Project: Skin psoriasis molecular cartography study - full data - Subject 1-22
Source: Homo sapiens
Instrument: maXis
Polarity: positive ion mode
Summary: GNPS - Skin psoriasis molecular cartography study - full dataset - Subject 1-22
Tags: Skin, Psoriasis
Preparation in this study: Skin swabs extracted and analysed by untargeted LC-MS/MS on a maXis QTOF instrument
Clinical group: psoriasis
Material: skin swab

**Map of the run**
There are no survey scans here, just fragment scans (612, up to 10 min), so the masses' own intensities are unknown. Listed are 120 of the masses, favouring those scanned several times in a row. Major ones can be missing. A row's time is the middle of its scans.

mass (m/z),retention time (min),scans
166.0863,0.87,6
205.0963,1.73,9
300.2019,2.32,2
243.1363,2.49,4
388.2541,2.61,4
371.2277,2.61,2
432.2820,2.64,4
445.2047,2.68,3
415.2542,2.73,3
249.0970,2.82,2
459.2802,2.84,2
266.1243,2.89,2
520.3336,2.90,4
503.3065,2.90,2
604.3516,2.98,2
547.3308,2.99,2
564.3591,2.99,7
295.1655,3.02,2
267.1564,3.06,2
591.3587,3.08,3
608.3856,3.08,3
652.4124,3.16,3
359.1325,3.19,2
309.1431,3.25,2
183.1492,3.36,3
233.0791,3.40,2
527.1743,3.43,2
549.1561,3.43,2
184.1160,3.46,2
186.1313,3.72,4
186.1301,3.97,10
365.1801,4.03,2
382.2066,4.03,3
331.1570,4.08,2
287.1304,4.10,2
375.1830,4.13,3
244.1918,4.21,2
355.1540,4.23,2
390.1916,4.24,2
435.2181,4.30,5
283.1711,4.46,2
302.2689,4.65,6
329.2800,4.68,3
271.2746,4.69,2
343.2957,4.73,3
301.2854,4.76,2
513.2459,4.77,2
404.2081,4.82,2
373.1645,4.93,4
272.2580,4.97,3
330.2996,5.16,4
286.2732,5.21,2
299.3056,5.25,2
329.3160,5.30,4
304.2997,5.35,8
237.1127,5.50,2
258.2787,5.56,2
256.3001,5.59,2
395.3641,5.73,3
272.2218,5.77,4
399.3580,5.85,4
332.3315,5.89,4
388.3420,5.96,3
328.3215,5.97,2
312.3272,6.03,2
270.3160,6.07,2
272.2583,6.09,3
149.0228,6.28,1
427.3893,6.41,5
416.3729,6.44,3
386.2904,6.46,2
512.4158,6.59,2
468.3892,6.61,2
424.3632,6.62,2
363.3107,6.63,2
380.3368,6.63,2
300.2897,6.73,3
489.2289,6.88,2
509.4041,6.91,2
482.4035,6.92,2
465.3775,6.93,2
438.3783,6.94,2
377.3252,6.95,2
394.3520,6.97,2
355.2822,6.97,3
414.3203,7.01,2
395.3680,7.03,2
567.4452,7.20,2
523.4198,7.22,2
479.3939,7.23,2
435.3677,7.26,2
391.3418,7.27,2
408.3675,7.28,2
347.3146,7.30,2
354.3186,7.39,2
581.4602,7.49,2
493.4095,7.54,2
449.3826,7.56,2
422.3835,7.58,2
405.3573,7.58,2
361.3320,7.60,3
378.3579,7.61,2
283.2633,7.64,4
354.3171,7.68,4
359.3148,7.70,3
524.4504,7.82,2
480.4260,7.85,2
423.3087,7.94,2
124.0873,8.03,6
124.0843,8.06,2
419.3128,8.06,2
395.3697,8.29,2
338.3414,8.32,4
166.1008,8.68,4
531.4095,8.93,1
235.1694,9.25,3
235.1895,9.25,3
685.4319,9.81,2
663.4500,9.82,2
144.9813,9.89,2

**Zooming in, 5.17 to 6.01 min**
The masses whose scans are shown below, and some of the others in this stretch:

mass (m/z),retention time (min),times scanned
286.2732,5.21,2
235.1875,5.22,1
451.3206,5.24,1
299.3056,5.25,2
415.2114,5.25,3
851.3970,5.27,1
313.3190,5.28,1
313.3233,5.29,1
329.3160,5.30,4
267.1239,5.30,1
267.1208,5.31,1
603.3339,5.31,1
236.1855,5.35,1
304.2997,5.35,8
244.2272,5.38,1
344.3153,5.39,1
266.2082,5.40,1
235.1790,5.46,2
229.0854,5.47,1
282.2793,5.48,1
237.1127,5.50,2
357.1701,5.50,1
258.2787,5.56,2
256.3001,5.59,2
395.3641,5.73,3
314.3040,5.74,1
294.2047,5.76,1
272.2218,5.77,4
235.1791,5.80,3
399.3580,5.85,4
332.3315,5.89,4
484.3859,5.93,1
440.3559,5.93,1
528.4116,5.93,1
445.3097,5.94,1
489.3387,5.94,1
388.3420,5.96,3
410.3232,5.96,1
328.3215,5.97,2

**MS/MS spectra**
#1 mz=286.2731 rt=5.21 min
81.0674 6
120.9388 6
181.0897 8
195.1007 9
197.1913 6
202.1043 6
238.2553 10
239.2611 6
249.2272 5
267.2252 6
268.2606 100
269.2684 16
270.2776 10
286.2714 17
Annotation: Composition C17H36NO2+; not identified further. This scan alone may not settle the call.

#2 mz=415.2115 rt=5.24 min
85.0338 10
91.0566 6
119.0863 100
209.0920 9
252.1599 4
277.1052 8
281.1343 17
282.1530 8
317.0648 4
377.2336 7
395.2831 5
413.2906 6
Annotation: Likely formula C24H30O6 ([M+H]+, ion C24H31O6+). This scan alone may not settle the call.
Fragment ions: m/z 281.1343 C22H17+; m/z 277.1052 C15H17O5+ loss of C9H14O; m/z 119.0863 C9H11+

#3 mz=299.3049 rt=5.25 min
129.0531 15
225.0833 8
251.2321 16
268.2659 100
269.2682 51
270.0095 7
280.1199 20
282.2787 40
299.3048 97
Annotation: Composition C18H39N2O+; not identified further. This scan alone may not settle the call.

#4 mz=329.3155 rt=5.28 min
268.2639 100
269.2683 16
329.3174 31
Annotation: Likely N,N-dimethyl-3-(tetradecanoylamino)propan-1-amine oxide, CCCCCCCCCCCCCC(=O)NCCC[N+](C)(C)[O-] or a close isomer (C19H40N2O2, [M+H]+).
Fragment ions: m/z 329.3174 C19H41N2O2+ (precursor); m/z 268.2639 C17H34NO+ loss of C2H7NO

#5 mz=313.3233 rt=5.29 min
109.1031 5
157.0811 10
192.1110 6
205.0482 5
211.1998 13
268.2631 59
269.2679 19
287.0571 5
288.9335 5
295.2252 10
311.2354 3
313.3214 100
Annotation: Likely formula C19H40N2O ([M+H]+, ion C19H41N2O+). This scan alone may not settle the call.
Fragment ions: m/z 313.3214 C19H41N2O+ (precursor); m/z 268.2631 C17H34NO+ loss of C2H7N
Chance of each structure for C19H40N2O [M+H]+: N-[3-(dimethylamino)propyl]tetradecanamide, CCCCCCCCCCCCCC(=O)NCCCN(C)C: 0.34; N-[2-(dimethylamino)ethyl]pentadecanamide, CCCCCCCCCCCCCCC(=O)NCCN(C)C: 0.08; N-[3-(dimethylamino)propyl]-2-hexyloctanamide, CCCCCCC(CCCCCC)C(=O)NCCCN(C)C: 0.03; N-[2-(dimethylamino)ethyl]-N-methyltetradecanamide, CCCCCCCCCCCCCC(=O)N(C)CCN(C)C: 0.03; not listed: 0.52

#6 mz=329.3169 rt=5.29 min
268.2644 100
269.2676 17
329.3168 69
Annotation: Likely formula C19H40N2O2 ([M+H]+, ion C19H41N2O2+).
Fragment ions: m/z 329.3168 C19H41N2O2+ (precursor); m/z 268.2644 C17H34NO+ loss of C2H7NO
Chance of each structure for C19H40N2O2 [M+H]+: N,N-dimethyl-3-(tetradecanoylamino)propan-1-amine oxide, CCCCCCCCCCCCCC(=O)NCCC[N+](C)(C)[O-]: 0.46; not listed: 0.54

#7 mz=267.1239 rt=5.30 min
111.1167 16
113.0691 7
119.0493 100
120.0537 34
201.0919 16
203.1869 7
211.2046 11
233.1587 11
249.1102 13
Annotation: Ion formula probably C14H19O5+.
Fragment ions: m/z 249.1102 C14H17O4+ loss of H2O; m/z 201.0919 C13H13O2+; m/z 119.0493 C8H7O+ loss of C6H12O4; m/z 111.1167 C8H15+ loss of C6H4O5

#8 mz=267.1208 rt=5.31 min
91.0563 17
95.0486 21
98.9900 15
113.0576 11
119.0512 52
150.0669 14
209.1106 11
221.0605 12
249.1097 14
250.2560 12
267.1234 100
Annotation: Composition C14H19O5+; not identified further. This scan alone may not settle the call.

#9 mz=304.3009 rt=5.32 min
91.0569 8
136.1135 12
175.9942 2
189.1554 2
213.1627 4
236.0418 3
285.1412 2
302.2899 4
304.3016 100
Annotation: Ion formula probably C21H38N+.

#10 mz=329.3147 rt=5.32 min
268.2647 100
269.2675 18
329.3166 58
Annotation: Likely N,N-dimethyl-3-(tetradecanoylamino)propan-1-amine oxide, CCCCCCCCCCCCCC(=O)NCCC[N+](C)(C)[O-] or a close isomer (C19H40N2O2, [M+H]+).
Fragment ions: m/z 329.3166 C19H41N2O2+ (precursor); m/z 268.2647 C17H34NO+ loss of C2H7NO

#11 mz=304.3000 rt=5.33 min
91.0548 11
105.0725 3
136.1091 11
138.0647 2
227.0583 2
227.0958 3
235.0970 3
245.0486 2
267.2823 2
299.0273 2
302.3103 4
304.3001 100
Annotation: Ion formula probably C21H38N+. This scan alone may not settle the call.

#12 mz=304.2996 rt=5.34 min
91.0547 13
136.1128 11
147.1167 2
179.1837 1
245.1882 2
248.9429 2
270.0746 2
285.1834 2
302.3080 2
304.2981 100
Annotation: Composition C21H38N+; not identified further.
Fragment ions: m/z 304.2981 C21H38N+ (precursor); m/z 147.1167 C11H15+ loss of C10H23N; m/z 136.1128 C9H14N+ loss of C12H24; m/z 91.0547 C7H7+

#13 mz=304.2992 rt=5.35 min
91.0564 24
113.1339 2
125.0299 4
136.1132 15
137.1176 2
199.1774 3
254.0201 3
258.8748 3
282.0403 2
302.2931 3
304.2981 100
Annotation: Ion formula probably C21H38N+.

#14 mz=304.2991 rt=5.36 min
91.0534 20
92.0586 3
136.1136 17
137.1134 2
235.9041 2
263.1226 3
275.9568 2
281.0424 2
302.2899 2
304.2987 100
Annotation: Ion formula probably C21H38N+. This scan alone may not settle the call.

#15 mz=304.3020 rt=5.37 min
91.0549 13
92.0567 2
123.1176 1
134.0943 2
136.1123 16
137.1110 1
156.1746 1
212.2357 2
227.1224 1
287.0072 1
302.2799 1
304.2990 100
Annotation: Likely formula C21H38N ([M]+, ion C21H38N+). Class: Benzene and substituted derivatives.
Fragment ions: m/z 304.2990 C21H38N+ (precursor); m/z 212.2357 C14H30N+ loss of C7H8; m/z 156.1746 C10H22N+ loss of C11H16; m/z 136.1123 C9H14N+ loss of C12H24; m/z 123.1176 C9H15+ loss of C12H23N; m/z 91.0549 C7H7+

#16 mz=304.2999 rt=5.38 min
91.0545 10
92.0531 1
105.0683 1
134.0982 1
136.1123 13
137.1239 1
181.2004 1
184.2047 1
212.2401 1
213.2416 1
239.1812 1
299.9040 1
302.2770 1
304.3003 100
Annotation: Ion formula probably C21H38N+. This scan alone may not settle the call.
Fragment ions: m/z 304.3003 C21H38N+ (precursor); m/z 184.2047 C12H26N+ loss of C9H12; m/z 136.1123 C9H14N+ loss of C12H24; m/z 91.0545 C7H7+

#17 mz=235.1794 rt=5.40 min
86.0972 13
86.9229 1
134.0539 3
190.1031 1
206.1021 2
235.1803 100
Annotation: Likely formula C14H22N2O ([M+H]+, ion C14H23N2O+).
Fragment ions: m/z 235.1803 C14H23N2O+ (precursor); m/z 86.0972 C5H12N+ loss of C9H11NO

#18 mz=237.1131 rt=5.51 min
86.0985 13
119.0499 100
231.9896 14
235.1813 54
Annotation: Likely formula C13H16O4 ([M+H]+, ion C13H17O4+). This scan alone may not settle the call.
Fragment ions: m/z 119.0499 C8H7O+ loss of C5H10O3

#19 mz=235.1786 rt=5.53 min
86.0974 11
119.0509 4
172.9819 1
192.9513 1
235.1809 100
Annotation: Ion formula probably C14H23N2O+. This scan alone may not settle the call.
Fragment ions: m/z 235.1809 C14H23N2O+ (precursor); m/z 86.0974 C5H12N+ loss of C9H11NO

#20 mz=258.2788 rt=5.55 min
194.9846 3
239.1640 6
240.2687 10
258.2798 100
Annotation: Composition C16H36NO+; not identified further.
Fragment ions: m/z 258.2798 C16H36NO+ (precursor); m/z 240.2687 C16H34N+ loss of H2O
Chance of each structure for C16H35NO [M+H]+: 16-aminohexadecan-1-ol, NCCCCCCCCCCCCCCCCO: 0.22; 1-aminohexadecan-2-ol, CCCCCCCCCCCCCCC(O)CN: 0.05; not listed: 0.73

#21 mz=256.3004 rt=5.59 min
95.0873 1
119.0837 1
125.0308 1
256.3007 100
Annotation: Composition C17H38N+; not identified further. This scan alone may not settle the call.

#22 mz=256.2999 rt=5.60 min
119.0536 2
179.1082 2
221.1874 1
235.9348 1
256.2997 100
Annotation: Ion formula probably C17H38N+.

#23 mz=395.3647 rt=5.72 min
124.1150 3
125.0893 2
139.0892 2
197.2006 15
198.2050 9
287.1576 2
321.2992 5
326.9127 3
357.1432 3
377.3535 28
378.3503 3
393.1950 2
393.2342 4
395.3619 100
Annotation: Composition C24H47N2O2+; not identified further. This scan alone may not settle the call.
Fragment ions: m/z 395.3619 C24H47N2O2+ (precursor); m/z 377.3535 C24H45N2O+ loss of H2O; m/z 197.2006 C12H25N2+ loss of C12H22O2
Chance of each structure for C24H46N2O2 [M+H]+: 1,14-diazacyclohexacosane-2,15-dione, O=C1CCCCCCCCCCCNC(=O)CCCCCCCCCCCN1: 0.17; not listed: 0.83

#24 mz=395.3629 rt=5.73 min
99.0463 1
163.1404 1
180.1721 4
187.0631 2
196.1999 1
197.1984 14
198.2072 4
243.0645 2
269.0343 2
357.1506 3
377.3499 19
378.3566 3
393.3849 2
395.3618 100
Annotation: Ion formula probably C24H47N2O2+. This scan alone may not settle the call.

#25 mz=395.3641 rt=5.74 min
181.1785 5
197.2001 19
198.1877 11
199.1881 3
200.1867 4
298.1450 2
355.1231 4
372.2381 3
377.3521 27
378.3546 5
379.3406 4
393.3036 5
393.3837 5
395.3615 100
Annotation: Ion formula probably C24H47N2O2+. This scan alone may not settle the call.
Fragment ions: m/z 395.3615 C24H47N2O2+ (precursor); m/z 377.3521 C24H45N2O+ loss of H2O; m/z 197.2001 C12H25N2+ loss of C12H22O2
Chance of each structure for C24H46N2O2 [M+H]+: 1,14-diazacyclohexacosane-2,15-dione, O=C1CCCCCCCCCCCNC(=O)CCCCCCCCCCCN1: 0.25; not listed: 0.75

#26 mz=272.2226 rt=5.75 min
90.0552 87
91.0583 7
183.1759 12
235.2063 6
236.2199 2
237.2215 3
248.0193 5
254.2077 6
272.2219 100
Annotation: Likely formula C15H29NO3 ([M+H]+, ion C15H30NO3+). Class: Carboxylic acids and derivatives. This scan alone may not settle the call.
Fragment ions: m/z 272.2219 C15H30NO3+ (precursor); m/z 90.0552 C3H8NO2+ loss of C12H22O
Chance of each structure for C15H29NO3 [M+H]+: N-Dodecanoyl-N-methylglycine, CCCCCCCCCCCC(=O)N(C)CC(=O)O: 0.26; 2-(dodecanoylamino)propanoic acid, CCCCCCCCCCCC(=O)NC(C)C(=O)O: 0.04; 3-(dodecanoylamino)propanoic acid, CCCCCCCCCCCC(=O)NCCC(=O)O: 0.03; not listed: 0.67

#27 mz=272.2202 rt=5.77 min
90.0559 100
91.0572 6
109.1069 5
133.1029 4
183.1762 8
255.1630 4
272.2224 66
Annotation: Likely formula C15H29NO3 ([M+H]+, ion C15H30NO3+). Class: Carboxylic acids and derivatives. This scan alone may not settle the call.
Fragment ions: m/z 272.2224 C15H30NO3+ (precursor); m/z 90.0559 C3H8NO2+ loss of C12H22O
Chance of each structure for C15H29NO3 [M+H]+: N-Dodecanoyl-N-methylglycine, CCCCCCCCCCCC(=O)N(C)CC(=O)O: 0.24; 2-(dodecanoylamino)propanoic acid, CCCCCCCCCCCC(=O)NC(C)C(=O)O: 0.04; 3-(dodecanoylamino)propanoic acid, CCCCCCCCCCCC(=O)NCCC(=O)O: 0.03; not listed: 0.69

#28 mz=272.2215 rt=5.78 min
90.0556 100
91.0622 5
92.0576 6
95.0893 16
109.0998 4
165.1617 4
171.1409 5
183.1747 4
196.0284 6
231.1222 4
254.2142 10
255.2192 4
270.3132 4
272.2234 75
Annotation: Likely formula C15H29NO3 ([M+H]+, ion C15H30NO3+). Class: Carboxylic acids and derivatives. This scan alone may not settle the call.
Fragment ions: m/z 272.2234 C15H30NO3+ (precursor); m/z 183.1747 C12H23O+ loss of C3H7NO2; m/z 90.0556 C3H8NO2+ loss of C12H22O

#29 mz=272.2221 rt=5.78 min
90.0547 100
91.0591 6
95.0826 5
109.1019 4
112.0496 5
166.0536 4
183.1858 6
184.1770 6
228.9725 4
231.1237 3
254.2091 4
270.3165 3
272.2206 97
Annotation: Likely formula C15H29NO3 ([M+H]+, ion C15H30NO3+). Class: Carboxylic acids and derivatives. This scan alone may not settle the call.
Fragment ions: m/z 272.2206 C15H30NO3+ (precursor); m/z 109.1019 C8H13+ loss of C7H17NO3; m/z 90.0547 C3H8NO2+ loss of C12H22O
Chance of each structure for C15H29NO3 [M+H]+: N-Dodecanoyl-N-methylglycine, CCCCCCCCCCCC(=O)N(C)CC(=O)O: 0.37; 2-(dodecanoylamino)propanoic acid, CCCCCCCCCCCC(=O)NC(C)C(=O)O: 0.12; 3-(dodecanoylamino)propanoic acid, CCCCCCCCCCCC(=O)NCCC(=O)O: 0.04; not listed: 0.47

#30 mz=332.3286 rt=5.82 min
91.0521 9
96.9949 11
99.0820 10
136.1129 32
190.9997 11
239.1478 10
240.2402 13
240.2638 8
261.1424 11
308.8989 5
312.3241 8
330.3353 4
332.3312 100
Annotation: Ion formula probably C23H42N+. This scan alone may not settle the call.

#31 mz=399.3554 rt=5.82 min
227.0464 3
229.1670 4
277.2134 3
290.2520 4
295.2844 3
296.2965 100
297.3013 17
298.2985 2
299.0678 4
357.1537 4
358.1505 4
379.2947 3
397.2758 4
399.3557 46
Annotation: Likely pendecamaine, CCCCCCCCCCCCCCCC(=O)NCCC[N+](C)(C)CC(=O)[O-] or a close isomer (C23H46N2O3, [M+H]+). Class: Carboxylic acids and derivatives.
Fragment ions: m/z 399.3557 C23H47N2O3+ (precursor); m/z 296.2965 C19H38NO+ loss of C4H9NO2

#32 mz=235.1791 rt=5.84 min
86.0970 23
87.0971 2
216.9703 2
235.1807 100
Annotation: Likely formula C14H22N2O ([M+H]+, ion C14H23N2O+).
Fragment ions: m/z 235.1807 C14H23N2O+ (precursor); m/z 86.0970 C5H12N+ loss of C9H11NO

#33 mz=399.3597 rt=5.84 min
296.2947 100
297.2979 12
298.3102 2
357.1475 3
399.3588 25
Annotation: Likely pendecamaine, CCCCCCCCCCCCCCCC(=O)NCCC[N+](C)(C)CC(=O)[O-] or a close isomer (C23H46N2O3, [M+H]+). Class: Carboxylic acids and derivatives.
Fragment ions: m/z 399.3588 C23H47N2O3+ (precursor); m/z 296.2947 C19H38NO+ loss of C4H9NO2

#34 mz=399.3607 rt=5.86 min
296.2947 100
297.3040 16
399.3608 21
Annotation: Likely pendecamaine, CCCCCCCCCCCCCCCC(=O)NCCC[N+](C)(C)CC(=O)[O-] or a close isomer (C23H46N2O3, [M+H]+). Class: Carboxylic acids and derivatives.
Fragment ions: m/z 296.2947 C19H38NO+ loss of C4H9NO2

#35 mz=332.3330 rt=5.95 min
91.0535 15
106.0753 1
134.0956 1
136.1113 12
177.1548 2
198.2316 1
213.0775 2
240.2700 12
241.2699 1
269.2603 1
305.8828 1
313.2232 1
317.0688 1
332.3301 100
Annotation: Tentatively Benzyl-dimethyl-tetradecylammonium, CCCCCCCCCCCCCC[N+](C)(C)Cc1ccccc1 or a related isomer (C23H42N, [M]+). Class: Benzene and substituted derivatives. This scan alone may not settle the call.
Fragment ions: m/z 332.3301 C23H42N+ (precursor); m/z 240.2700 C16H34N+ loss of C7H8; m/z 136.1113 C9H14N+ loss of C14H28; m/z 134.0956 C9H12N+ loss of C14H30; m/z 91.0535 C7H7+

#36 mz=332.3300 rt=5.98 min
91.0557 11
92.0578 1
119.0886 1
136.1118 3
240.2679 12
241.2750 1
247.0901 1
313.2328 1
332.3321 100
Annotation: Composition C23H42N+; not identified further. This scan alone may not settle the call.
Fragment ions: m/z 332.3321 C23H42N+ (precursor); m/z 240.2679 C16H34N+ loss of C7H8; m/z 136.1118 C9H14N+ loss of C14H28

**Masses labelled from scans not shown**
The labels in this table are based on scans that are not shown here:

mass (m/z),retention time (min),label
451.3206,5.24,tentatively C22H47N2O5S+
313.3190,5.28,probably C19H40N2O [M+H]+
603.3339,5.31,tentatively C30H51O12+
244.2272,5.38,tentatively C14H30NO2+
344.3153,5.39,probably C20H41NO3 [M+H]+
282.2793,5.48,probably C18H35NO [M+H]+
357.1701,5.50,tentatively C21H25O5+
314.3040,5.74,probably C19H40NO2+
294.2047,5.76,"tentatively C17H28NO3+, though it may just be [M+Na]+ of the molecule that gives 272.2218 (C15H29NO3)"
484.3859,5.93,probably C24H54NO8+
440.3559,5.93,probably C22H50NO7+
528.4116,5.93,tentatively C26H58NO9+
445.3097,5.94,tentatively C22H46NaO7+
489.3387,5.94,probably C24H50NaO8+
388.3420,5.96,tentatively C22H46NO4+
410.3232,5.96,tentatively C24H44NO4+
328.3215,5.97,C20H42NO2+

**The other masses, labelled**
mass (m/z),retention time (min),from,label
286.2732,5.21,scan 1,probably C17H36NO2+
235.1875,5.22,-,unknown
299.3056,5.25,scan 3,probably C18H39N2O+
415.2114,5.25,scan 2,probably C24H30O6 [M+H]+
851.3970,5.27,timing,probably [2M+Na]+ of the molecule that gives 415.2114 (C24H30O6)
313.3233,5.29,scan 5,probably C19H40N2O [M+H]+
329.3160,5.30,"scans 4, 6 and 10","likely N,N-dimethyl-3-(tetradecanoylamino)propan-1-amine oxide or an isomer, C19H40N2O2 [M+H]+, usually a lab contaminant"
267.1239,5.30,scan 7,tentatively C14H19O5+
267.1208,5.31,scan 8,probably C14H19O5+
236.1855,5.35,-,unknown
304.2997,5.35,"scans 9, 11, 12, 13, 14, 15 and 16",probably C21H38N [M]+
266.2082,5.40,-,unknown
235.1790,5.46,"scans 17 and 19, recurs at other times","probably C14H22N2O [M+H]+ (perhaps background, or a peak's tail)"
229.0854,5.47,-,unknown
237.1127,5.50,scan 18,probably C13H16O4 [M+H]+
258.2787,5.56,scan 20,C16H36NO+
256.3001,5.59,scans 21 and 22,probably C17H38N+
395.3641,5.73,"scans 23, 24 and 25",probably C24H47N2O2+
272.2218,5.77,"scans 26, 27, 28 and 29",probably C15H29NO3 [M+H]+
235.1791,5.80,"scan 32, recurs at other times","probably C14H22N2O [M+H]+ (perhaps background, or a peak's tail)"
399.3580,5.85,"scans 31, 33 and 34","likely pendecamaine or an isomer, C23H46N2O3 [M+H]+, usually a lab contaminant"
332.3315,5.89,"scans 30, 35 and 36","tentatively Benzyl-dimethyl-tetradecylammonium or an isomer, C23H42N [M]+, usually a lab contaminant"

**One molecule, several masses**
- At 5.25 min, 2 masses probably come from one molecule, C24H30O6: 415.2114 [M+H]+ and 851.3970 [2M+Na]+.